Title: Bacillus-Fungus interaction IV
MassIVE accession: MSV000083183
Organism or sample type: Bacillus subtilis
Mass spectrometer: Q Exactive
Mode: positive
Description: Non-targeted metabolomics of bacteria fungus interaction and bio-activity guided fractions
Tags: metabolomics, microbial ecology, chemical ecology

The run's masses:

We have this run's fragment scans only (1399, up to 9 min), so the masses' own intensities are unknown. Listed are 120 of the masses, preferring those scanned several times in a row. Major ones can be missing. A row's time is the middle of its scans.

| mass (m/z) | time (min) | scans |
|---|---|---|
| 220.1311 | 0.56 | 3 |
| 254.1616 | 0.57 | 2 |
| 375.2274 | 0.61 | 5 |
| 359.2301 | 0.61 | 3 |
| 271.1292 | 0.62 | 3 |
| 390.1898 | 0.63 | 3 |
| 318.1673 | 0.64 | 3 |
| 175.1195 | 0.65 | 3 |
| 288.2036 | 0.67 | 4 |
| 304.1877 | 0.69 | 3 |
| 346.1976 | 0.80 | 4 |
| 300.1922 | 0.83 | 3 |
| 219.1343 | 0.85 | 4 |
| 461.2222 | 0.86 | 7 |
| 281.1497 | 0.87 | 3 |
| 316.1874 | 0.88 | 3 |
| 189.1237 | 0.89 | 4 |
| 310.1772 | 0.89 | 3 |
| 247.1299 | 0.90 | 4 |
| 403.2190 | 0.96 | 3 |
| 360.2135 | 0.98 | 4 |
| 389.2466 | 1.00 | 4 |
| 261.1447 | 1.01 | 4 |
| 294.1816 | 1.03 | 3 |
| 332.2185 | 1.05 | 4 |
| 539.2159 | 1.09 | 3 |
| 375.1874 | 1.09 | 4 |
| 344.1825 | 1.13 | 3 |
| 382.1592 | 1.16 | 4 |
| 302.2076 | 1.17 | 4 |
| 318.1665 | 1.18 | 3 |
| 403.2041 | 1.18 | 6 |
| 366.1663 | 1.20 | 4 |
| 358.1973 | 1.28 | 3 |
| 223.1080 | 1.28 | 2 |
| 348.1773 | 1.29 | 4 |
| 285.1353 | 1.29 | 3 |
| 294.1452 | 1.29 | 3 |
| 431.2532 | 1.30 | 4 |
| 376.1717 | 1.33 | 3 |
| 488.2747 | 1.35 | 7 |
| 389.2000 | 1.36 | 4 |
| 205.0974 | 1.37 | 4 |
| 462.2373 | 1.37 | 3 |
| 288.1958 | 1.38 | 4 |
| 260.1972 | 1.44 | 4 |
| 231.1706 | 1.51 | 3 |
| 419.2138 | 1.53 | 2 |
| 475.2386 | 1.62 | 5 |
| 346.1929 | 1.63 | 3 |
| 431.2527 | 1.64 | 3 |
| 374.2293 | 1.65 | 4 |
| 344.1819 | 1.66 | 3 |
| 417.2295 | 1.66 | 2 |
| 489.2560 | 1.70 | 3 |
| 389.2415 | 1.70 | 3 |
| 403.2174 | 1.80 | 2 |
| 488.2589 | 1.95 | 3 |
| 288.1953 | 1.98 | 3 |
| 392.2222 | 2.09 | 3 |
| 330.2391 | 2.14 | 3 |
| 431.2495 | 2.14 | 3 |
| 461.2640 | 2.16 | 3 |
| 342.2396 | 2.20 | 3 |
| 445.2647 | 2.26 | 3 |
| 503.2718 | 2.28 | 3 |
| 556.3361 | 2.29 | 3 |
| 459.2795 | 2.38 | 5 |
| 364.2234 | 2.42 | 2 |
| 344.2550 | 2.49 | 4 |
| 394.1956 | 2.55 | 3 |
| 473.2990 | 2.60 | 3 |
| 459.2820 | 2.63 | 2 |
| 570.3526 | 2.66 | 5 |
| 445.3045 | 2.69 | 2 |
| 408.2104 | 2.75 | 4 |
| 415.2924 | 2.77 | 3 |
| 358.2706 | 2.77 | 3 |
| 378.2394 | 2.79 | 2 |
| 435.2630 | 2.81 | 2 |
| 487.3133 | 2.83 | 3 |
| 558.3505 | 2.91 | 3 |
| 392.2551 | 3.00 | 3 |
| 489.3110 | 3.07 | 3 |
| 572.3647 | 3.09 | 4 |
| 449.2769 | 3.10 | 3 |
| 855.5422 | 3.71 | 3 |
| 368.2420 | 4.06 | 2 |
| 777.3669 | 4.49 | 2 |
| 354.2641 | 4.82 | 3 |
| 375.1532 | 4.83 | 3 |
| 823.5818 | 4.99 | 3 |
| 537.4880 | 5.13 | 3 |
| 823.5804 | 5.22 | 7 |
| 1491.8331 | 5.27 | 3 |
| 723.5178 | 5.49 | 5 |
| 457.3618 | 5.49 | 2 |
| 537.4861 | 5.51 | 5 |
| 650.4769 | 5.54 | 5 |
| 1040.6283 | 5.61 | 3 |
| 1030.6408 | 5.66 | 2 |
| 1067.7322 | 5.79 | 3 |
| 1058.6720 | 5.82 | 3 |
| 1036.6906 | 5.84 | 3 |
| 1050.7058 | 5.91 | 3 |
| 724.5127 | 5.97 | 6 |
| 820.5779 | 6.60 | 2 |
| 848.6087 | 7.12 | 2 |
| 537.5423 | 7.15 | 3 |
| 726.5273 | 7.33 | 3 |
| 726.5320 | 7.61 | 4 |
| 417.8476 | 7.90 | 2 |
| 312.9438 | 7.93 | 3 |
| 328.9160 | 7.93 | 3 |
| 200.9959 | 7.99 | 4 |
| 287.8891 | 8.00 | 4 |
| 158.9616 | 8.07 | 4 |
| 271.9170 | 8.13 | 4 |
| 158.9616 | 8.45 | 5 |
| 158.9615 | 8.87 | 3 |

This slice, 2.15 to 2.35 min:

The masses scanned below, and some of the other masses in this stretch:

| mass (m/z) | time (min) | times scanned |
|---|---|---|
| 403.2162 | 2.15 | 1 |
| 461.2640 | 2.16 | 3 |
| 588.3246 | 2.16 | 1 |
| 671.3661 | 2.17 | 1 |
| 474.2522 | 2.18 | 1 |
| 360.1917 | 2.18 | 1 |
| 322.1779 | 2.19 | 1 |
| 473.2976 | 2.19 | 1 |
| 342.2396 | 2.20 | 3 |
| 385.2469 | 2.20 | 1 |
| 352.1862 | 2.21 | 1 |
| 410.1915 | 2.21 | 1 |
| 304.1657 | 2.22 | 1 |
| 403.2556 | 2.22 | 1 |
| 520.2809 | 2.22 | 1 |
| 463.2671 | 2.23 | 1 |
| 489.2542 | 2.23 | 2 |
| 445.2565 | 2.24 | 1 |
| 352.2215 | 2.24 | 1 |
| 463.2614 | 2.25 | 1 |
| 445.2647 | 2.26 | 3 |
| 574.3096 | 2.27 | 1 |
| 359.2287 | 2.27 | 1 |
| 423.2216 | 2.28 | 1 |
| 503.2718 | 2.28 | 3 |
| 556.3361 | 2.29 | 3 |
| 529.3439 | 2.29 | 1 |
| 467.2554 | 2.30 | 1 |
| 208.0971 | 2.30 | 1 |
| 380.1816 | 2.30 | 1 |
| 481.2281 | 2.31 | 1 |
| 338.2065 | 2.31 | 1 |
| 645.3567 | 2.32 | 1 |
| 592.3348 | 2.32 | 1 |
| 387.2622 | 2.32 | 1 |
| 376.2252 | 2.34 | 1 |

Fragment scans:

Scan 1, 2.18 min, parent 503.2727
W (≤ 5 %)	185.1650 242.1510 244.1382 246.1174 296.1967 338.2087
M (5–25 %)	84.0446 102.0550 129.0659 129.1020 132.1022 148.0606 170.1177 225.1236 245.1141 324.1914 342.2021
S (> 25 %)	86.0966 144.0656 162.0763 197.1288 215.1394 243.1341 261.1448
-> C22H39N4O9+; most likely C22H38N4O9 as [M+H]+. No structure assigned.
Fragment ions: 342.2021 C16H28N3O5+; 324.1914 C16H26N3O4+; 296.1967 C15H26N3O3+; 261.1448 C11H21N2O5+; 245.1141 C10H17N2O5+; 243.1341 C11H19N2O4+; 225.1236 C11H17N2O3+; 215.1394 C10H19N2O3+; 197.1288 C10H17N2O2+; 170.1177 C9H16NO2+; 162.0763 C6H12NO4+; 148.0606 C5H10NO4+; 144.0656 C6H10NO3+; 132.1022 C6H14NO2+; 129.1020 C6H13N2O+; 129.0659 C5H9N2O2+; 102.0550 C4H8NO2+; 86.0966 C5H12N+; 84.0446 C4H6NO+

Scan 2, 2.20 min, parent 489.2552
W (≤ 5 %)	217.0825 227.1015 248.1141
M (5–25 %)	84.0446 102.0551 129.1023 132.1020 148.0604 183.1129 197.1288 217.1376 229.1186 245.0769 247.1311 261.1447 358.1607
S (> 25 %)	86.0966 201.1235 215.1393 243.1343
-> C21H37N4O9+; most likely C21H36N4O9 as [M+H]+. No structure assigned.
Fragment ions: 358.1607 C15H24N3O7+; 261.1447 C11H21N2O5+; 247.1311 C13H17N3O2+•; 245.0769 C9H13N2O6+; 243.1343 C11H19N2O4+; 229.1186 C10H17N2O4+; 215.1393 C10H19N2O3+; 201.1235 C9H17N2O3+; 197.1288 C10H17N2O2+; 183.1129 C9H15N2O2+; 148.0604 C5H10NO4+; 132.1020 C6H14NO2+; 129.1023 C6H13N2O+; 102.0551 C4H8NO2+; 86.0966 C5H12N+; 84.0446 C4H6NO+

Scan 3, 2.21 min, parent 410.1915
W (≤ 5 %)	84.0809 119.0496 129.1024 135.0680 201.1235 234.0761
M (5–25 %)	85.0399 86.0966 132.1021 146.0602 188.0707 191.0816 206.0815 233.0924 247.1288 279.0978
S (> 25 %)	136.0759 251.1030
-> C19H28N3O7+; most likely C19H27N3O7 as [M+H]+. No structure assigned.
Chance of each structure for C19H27N3O7 [M+H]+: Asp-Tyr-Leu, CC(C)CC(NC(=O)C(Cc1ccc(O)cc1)NC(=O)C(N)CC(=O)O)C(=O)O (0.27); Asp-Tyr-Ile, CCC(C)C(NC(=O)C(Cc1ccc(O)cc1)NC(=O)C(N)CC(=O)O)C(=O)O (0.17); other (0.56)
Fragment ions: 279.0978 C13H15N2O5+; 251.1030 C12H15N2O4+; 247.1288 C10H19N2O5+; 233.0924 C12H13N2O3+; 206.0815 C11H12NO3+; 191.0816 C10H11N2O2+; 188.0707 C11H10NO2+; 146.0602 C9H8NO+; 136.0759 C8H10NO+; 132.1021 C6H14NO2+; 86.0966 C5H12N+; 85.0399 C3H5N2O+; 84.0809 C5H10N+

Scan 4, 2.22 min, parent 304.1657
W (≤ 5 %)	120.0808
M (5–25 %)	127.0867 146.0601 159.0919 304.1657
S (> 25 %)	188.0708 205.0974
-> [M+H]+ of C16H21N3O3; a weak lead is Val-trp, CC(C)C(N)C(=O)NC(Cc1c[nH]c2ccccc12)C(=O)O or something close to it. Likely class: Carboxylic acids and derivatives.
Fragment ions: 304.1657 precursor; 205.0974 C11H13N2O2+; 188.0708 C11H10NO2+; 159.0919 C10H11N2+; 146.0601 C9H8NO+; 127.0867 C6H11N2O+

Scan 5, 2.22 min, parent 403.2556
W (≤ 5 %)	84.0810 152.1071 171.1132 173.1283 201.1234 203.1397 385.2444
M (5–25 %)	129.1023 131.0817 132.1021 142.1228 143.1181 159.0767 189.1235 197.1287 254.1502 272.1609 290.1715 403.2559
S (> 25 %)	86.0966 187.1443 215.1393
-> C18H35N4O6+; most likely C18H34N4O6 as [M+H]+. No structure assigned. Likely class: Polypeptides.
Fragment ions: 403.2559 precursor; 385.2444 C18H33N4O5+; 290.1715 C12H24N3O5+; 272.1609 C12H22N3O4+; 254.1502 C12H20N3O3+; 215.1393 C10H19N2O3+; 197.1287 C10H17N2O2+; 189.1235 C8H17N2O3+; 187.1443 C9H19N2O2+; 171.1132 C8H15N2O2+; 159.0767 C6H11N2O3+; 152.1071 C9H14NO+; 143.1181 C7H15N2O+; 142.1228 C8H16NO+; 132.1021 C6H14NO2+; 131.0817 C5H11N2O2+; 129.1023 C6H13N2O+; 86.0966 C5H12N+

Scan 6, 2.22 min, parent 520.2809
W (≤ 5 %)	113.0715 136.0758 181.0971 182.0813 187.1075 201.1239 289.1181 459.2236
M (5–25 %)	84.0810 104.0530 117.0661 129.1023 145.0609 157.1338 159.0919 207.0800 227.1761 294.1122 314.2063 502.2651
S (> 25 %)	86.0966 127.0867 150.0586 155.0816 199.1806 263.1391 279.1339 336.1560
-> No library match. Ranked ion formulas (unconfirmed): C30H38N3O5+ 0.21; C22H42N5O7S+ 0.11. Fragments with one fitting formula: 159.0919 C10H11N2+, 157.1338 C8H17N2O+, 155.0816 C7H11N2O2+, 145.0609 C5H9N2O3+, 129.1023 C6H13N2O+, 127.0867 C6H11N2O+, 117.0661 C4H9N2O2+, 86.0966 C5H12N+, 84.0810 C5H10N+. Commonly read as 86.0966 (leucine or isoleucine immonium), though other structures fit.

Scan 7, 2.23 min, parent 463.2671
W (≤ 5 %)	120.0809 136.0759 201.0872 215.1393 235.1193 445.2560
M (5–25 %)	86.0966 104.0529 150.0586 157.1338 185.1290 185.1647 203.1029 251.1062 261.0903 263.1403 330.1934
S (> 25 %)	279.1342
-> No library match. Ranked ion formulas (unconfirmed): C22H35N6O5+ 0.32. Fragments with one fitting formula: 157.1338 C8H17N2O+, 86.0966 C5H12N+. Commonly read as 86.0966 (leucine or isoleucine immonium), though other structures fit.

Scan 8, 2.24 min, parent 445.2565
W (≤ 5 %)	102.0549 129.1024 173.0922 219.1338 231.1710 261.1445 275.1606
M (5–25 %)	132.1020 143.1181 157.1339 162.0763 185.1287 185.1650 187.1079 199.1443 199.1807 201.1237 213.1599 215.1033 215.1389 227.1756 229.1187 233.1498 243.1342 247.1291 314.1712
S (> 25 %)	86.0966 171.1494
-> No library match. Ranked ion formulas (unconfirmed): C21H37N2O8+ 0.08. Fragments with one fitting formula: 157.1339 C8H17N2O+, 143.1181 C7H15N2O+, 132.1020 C6H14NO2+, 86.0966 C5H12N+. Commonly read as 86.0966 (leucine or isoleucine immonium), though other structures fit.

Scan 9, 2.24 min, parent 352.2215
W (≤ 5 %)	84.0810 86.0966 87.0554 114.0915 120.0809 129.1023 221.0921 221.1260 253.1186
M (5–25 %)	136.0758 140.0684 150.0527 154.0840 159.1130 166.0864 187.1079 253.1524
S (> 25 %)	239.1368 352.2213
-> Tentative composition C16H31N3NaO4+.
Fragment ions: 352.2213 precursor; 253.1524 C11H22N2NaO3+; 239.1368 C10H20N2NaO3+; 187.1079 C8H15N2O3+; 166.0864 C9H12NO2+; 159.1130 C7H15N2O2+; 154.0840 C6H13NNaO2+; 150.0527 C6H9NNaO2+; 140.0684 C5H11NNaO2+; 136.0758 C8H10NO+; 129.1023 C6H13N2O+; 120.0809 C8H10N+; 114.0915 C6H12NO+; 87.0554 C3H7N2O+; 86.0966 C5H12N+; 84.0810 C5H10N+

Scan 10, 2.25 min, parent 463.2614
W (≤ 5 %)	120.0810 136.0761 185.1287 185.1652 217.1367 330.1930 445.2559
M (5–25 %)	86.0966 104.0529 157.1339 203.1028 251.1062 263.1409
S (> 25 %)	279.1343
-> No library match. Formula: undetermined. Fragments with one fitting formula: 157.1339 C8H17N2O+, 86.0966 C5H12N+. Commonly read as 86.0966 (leucine or isoleucine immonium), though other structures fit.

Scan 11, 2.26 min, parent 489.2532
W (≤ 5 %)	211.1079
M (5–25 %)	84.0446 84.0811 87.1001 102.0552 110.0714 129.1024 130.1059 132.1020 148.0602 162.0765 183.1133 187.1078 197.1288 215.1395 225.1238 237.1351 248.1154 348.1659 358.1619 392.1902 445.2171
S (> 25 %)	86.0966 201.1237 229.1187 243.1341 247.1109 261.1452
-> C21H37N4O9+; most likely C21H36N4O9 as [M+H]+. No structure assigned. Likely class: Polypeptides.
Fragment ions: 445.2171 C20H33N2O9+; 358.1619 C15H24N3O7+; 348.1659 C15H26NO8+; 261.1452 C11H21N2O5+; 243.1341 C11H19N2O4+; 237.1351 C11H17N4O2+; 229.1187 C10H17N2O4+; 225.1238 C11H17N2O3+; 215.1395 C10H19N2O3+; 211.1079 C10H15N2O3+; 201.1237 C9H17N2O3+; 197.1288 C10H17N2O2+; 187.1078 C8H15N2O3+; 183.1133 C9H15N2O2+; 162.0765 C6H12NO4+; 148.0602 C5H10NO4+; 132.1020 C6H14NO2+; 129.1024 C6H13N2O+; 110.0714 C5H8N3+; 102.0552 C4H8NO2+; 86.0966 C5H12N+; 84.0811 C5H10N+; 84.0446 C4H6NO+

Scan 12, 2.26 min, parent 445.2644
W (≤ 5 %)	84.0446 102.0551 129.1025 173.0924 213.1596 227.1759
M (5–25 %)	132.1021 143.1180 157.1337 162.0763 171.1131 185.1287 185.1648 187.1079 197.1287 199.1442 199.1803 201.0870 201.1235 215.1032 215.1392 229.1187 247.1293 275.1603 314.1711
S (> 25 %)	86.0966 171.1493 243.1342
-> C20H37N4O7+; most likely C20H36N4O7 as [M+H]+. No structure assigned.
Fragment ions: 314.1711 C14H24N3O5+; 275.1603 C12H23N2O5+; 247.1293 C10H19N2O5+; 243.1342 C11H19N2O4+; 229.1187 C10H17N2O4+; 227.1759 C12H23N2O2+; 215.1392 C10H19N2O3+; 215.1032 C9H15N2O4+; 213.1596 C11H21N2O2+; 201.1235 C9H17N2O3+; 201.0870 C8H13N2O4+; 199.1803 C11H23N2O+; 199.1442 C10H19N2O2+; 197.1287 C10H17N2O2+; 187.1079 C8H15N2O3+; 185.1648 C10H21N2O+; 185.1287 C9H17N2O2+; 173.0924 C7H13N2O3+; 171.1493 C9H19N2O+; 171.1131 C8H15N2O2+; 162.0763 C6H12NO4+; 157.1337 C8H17N2O+; 143.1180 C7H15N2O+; 132.1021 C6H14NO2+; 129.1025 C6H13N2O+; 102.0551 C4H8NO2+; 86.0966 C5H12N+; 84.0446 C4H6NO+

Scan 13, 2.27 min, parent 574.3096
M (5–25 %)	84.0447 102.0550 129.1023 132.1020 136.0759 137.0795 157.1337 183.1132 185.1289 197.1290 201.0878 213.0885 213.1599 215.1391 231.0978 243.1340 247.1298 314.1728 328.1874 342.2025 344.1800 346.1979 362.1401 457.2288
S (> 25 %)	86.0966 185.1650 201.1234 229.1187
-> C25H44N5O10+; most likely C25H43N5O10 as [M+H]+. No structure assigned.
Fragment ions: 457.2288 C20H33N4O8+; 346.1979 C15H28N3O6+; 342.2025 C16H28N3O5+; 328.1874 C15H26N3O5+; 247.1298 C10H19N2O5+; 243.1340 C11H19N2O4+; 231.0978 C9H15N2O5+; 229.1187 C10H17N2O4+; 215.1391 C10H19N2O3+; 213.1599 C11H21N2O2+; 201.1234 C9H17N2O3+; 201.0878 C8H13N2O4+; 197.1290 C10H17N2O2+; 185.1650 C10H21N2O+; 185.1289 C9H17N2O2+; 183.1132 C9H15N2O2+; 157.1337 C8H17N2O+; 136.0759 C8H10NO+; 132.1020 C6H14NO2+; 129.1023 C6H13N2O+; 102.0550 C4H8NO2+; 86.0966 C5H12N+; 84.0447 C4H6NO+

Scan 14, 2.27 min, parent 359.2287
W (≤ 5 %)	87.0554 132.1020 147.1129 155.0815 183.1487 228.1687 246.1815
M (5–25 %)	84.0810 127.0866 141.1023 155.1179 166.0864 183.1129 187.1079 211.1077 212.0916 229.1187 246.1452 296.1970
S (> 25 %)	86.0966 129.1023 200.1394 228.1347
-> [M+H]+ of C16H30N4O5; a weak lead is Leu-Asn-Ile, CCC(C)C(NC(=O)C(CC(N)=O)NC(=O)C(N)CC(C)C)C(=O)O or something close to it.
Chance of each structure for C16H30N4O5 [M+H]+: Leu-Asn-Ile, CCC(C)C(NC(=O)C(CC(N)=O)NC(=O)C(N)CC(C)C)C(=O)O (0.17); Ile-Asn-Ile, CCC(C)C(N)C(=O)NC(CC(N)=O)C(=O)NC(C(=O)O)C(C)CC (0.12); Ile-Asn-Leu, CCC(C)C(N)C(=O)NC(CC(N)=O)C(=O)NC(CC(C)C)C(=O)O (0.07); Leu-Asn-Leu, CC(C)CC(N)C(=O)NC(CC(N)=O)C(=O)NC(CC(C)C)C(=O)O (0.06); other (0.58)
Fragment ions: 296.1970 C15H26N3O3+; 246.1815 C11H24N3O3+; 246.1452 C10H20N3O4+; 229.1187 C10H17N2O4+; 228.1347 C10H18N3O3+; 212.0916 C10H14NO4+; 211.1077 C10H15N2O3+; 200.1394 C9H18N3O2+; 187.1079 C8H15N2O3+; 183.1129 C9H15N2O2+; 166.0864 C9H12NO2+; 155.1179 C8H15N2O+; 141.1023 C7H13N2O+; 132.1020 C6H14NO2+; 129.1023 C6H13N2O+; 127.0866 C6H11N2O+; 87.0554 C3H7N2O+; 86.0966 C5H12N+; 84.0810 C5H10N+

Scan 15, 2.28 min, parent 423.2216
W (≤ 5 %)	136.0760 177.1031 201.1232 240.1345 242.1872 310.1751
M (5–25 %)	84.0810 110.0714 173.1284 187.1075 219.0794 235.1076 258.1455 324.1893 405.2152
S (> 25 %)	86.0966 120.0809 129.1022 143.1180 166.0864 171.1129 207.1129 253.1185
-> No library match. Formula: undetermined. Fragments with one fitting formula: 143.1180 C7H15N2O+, 120.0809 C8H10N+, 110.0714 C5H8N3+, 86.0966 C5H12N+, 84.0810 C5H10N+. Commonly read as 120.0809 (phenylalanine immonium), 86.0966 (leucine or isoleucine immonium), though other structures fit.

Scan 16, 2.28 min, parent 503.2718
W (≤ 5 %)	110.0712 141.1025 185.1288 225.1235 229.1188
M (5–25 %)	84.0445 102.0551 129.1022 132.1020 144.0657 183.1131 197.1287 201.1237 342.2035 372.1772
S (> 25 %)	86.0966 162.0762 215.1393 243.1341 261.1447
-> C22H39N4O9+; most likely C22H38N4O9 as [M+H]+. No structure assigned. Likely class: Polypeptides.
Fragment ions: 372.1772 C16H26N3O7+; 342.2035 C16H28N3O5+; 261.1447 C11H21N2O5+; 243.1341 C11H19N2O4+; 215.1393 C10H19N2O3+; 201.1237 C9H17N2O3+; 197.1287 C10H17N2O2+; 183.1131 C9H15N2O2+; 162.0762 C6H12NO4+; 144.0657 C6H10NO3+; 132.1020 C6H14NO2+; 129.1022 C6H13N2O+; 102.0551 C4H8NO2+; 86.0966 C5H12N+; 84.0445 C4H6NO+

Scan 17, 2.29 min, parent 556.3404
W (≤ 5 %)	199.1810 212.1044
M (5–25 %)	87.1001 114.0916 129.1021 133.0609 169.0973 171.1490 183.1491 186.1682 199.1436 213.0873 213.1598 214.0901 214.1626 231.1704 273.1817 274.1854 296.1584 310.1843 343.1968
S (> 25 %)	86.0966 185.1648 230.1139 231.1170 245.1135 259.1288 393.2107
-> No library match. Formula: undetermined. Fragments with one fitting formula: 114.0916 C6H12NO+, 86.0966 C5H12N+. Commonly read as 86.0966 (leucine or isoleucine immonium), though other structures fit.

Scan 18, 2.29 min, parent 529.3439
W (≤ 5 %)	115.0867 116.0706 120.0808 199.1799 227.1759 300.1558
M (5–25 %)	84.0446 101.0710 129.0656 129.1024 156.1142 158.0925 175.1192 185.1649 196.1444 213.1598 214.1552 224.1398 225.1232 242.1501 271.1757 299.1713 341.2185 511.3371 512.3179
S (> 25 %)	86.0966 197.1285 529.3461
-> C23H45N8O6+; most likely C23H44N8O6 as [M+H]+. No structure assigned. A better scan would help confirm this.
Fragment ions: 529.3461 precursor; 512.3179 C23H42N7O6+; 511.3371 C23H43N8O5+; 341.2185 C16H29N4O4+; 300.1558 C13H22N3O5+; 299.1713 C13H23N4O4+; 242.1501 C11H20N3O3+; 227.1759 C12H23N2O2+; 225.1232 C11H17N2O3+; 224.1398 C11H18N3O2+; 214.1552 C10H20N3O2+; 213.1598 C11H21N2O2+; 199.1799 C11H23N2O+; 197.1285 C10H17N2O2+; 196.1444 C10H18N3O+; 185.1649 C10H21N2O+; 175.1192 C6H15N4O2+; 158.0925 C6H12N3O2+; 156.1142 C7H14N3O+; 129.1024 C6H13N2O+; 129.0656 C5H9N2O2+; 120.0808 C8H10N+; 116.0706 C5H10NO2+; 115.0867 C5H11N2O+; 101.0710 C4H9N2O+; 86.0966 C5H12N+; 84.0446 C4H6NO+

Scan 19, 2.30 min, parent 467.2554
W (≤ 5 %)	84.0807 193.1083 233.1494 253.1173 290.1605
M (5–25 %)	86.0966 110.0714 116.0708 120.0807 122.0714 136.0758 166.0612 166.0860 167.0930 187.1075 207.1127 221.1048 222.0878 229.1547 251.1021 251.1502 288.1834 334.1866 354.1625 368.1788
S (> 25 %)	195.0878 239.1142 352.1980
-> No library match. Formula: undetermined. Fragments with one fitting formula: 136.0758 C8H10NO+, 122.0714 C6H8N3+, 120.0807 C8H10N+, 116.0708 C5H10NO2+, 110.0714 C5H8N3+, 86.0966 C5H12N+. Commonly read as 86.0966 (leucine or isoleucine immonium), though other structures fit.

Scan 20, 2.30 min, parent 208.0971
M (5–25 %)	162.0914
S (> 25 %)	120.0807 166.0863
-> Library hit: N-acetylphenylalanine; C11H13NO3; [M+H]+; CC(=O)NC(Cc1ccccc1)C(=O)O. (Organic acids and derivatives / Carboxylic acids and derivatives).
Fragment ions: 166.0863 C9H12NO2+; 162.0914 C10H12NO+; 120.0807 C8H10N+ phenylalanine immonium

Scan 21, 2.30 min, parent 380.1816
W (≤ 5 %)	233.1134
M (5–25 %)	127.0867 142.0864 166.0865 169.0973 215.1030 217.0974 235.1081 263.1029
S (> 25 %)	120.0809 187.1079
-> Composition C18H26N3O6+; not identified further.
Fragment ions: 263.1029 C13H15N2O4+; 235.1081 C12H15N2O3+; 217.0974 C12H13N2O2+; 215.1030 C9H15N2O4+; 187.1079 C8H15N2O3+; 169.0973 C8H13N2O2+; 166.0865 C9H12NO2+; 142.0864 C7H12NO2+; 127.0867 C6H11N2O+; 120.0809 C8H10N+

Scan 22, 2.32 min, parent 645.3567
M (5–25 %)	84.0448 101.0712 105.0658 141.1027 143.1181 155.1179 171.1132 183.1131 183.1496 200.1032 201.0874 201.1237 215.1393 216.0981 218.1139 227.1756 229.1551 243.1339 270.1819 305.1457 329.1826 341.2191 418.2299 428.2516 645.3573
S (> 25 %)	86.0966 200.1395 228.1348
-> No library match. Formula: undetermined. Fragments with one fitting formula: 171.1132 C8H15N2O2+, 143.1181 C7H15N2O+, 141.1027 C7H13N2O+, 105.0658 C3H9N2O2+, 101.0712 C4H9N2O+, 86.0966 C5H12N+, 84.0448 C4H6NO+. Commonly read as 86.0966 (leucine or isoleucine immonium), though other structures fit.

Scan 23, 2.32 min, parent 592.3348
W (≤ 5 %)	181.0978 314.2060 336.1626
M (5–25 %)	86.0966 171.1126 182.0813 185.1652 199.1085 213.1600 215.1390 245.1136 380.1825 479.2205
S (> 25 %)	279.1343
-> Tentative composition C27H47N5NaO8+. Another ion of the same compound would help confirm this.
Fragment ions: 380.1825 C18H26N3O6+; 336.1626 C12H27NNaO8+; 314.2060 C13H29N3NaO4+; 279.1343 C14H19N2O4+; 245.1136 C10H17N2O5+; 215.1390 C10H19N2O3+; 213.1600 C11H21N2O2+; 199.1085 C9H15N2O3+; 185.1652 C10H21N2O+; 182.0813 C9H12NO3+; 171.1126 C8H15N2O2+; 86.0966 C5H12N+

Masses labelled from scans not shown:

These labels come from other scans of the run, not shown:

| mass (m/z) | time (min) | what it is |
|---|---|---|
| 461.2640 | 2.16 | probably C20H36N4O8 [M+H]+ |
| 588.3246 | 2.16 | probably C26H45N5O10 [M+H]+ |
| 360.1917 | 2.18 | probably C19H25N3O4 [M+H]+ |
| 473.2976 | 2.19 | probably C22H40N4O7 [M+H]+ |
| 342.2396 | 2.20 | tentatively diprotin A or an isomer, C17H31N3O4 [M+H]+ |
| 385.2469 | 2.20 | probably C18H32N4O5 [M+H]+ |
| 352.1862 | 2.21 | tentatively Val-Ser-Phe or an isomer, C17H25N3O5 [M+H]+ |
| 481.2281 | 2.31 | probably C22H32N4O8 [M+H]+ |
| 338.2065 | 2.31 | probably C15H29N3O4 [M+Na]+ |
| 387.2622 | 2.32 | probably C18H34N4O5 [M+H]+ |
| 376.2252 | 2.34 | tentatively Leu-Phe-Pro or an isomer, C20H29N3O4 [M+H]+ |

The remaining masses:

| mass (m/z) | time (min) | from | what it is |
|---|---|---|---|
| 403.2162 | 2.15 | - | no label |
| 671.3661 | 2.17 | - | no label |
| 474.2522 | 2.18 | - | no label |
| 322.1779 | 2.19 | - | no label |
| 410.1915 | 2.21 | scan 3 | probably C19H27N3O7 [M+H]+ |
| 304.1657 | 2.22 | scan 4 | tentatively Val-trp or an isomer, C16H21N3O3 [M+H]+ |
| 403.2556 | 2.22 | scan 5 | probably C18H34N4O6 [M+H]+ |
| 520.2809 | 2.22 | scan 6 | no label |
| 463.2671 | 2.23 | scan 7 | no label |
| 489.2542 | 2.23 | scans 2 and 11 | probably C21H36N4O9 [M+H]+ |
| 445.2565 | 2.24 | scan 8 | no label |
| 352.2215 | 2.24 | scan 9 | tentatively C16H31N3NaO4+ |
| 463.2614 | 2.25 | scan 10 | no label |
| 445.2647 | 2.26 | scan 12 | probably C20H36N4O7 [M+H]+ |
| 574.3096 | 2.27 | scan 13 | probably C25H43N5O10 [M+H]+ |
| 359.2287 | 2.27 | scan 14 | tentatively Leu-Asn-Ile or an isomer, C16H30N4O5 [M+H]+ |
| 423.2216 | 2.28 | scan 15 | no label |
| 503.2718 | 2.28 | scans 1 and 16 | probably C22H38N4O9 [M+H]+ |
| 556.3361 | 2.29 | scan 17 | no label |
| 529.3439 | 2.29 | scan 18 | probably C23H44N8O6 [M+H]+ |
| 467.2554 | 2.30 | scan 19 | no label |
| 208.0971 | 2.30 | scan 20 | putatively N-acetylphenylalanine, C11H13NO3 [M+H]+ |
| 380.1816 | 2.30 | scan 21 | C18H26N3O6+ |
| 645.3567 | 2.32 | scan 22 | no label |
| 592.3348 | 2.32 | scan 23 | tentatively C27H47N5NaO8+ |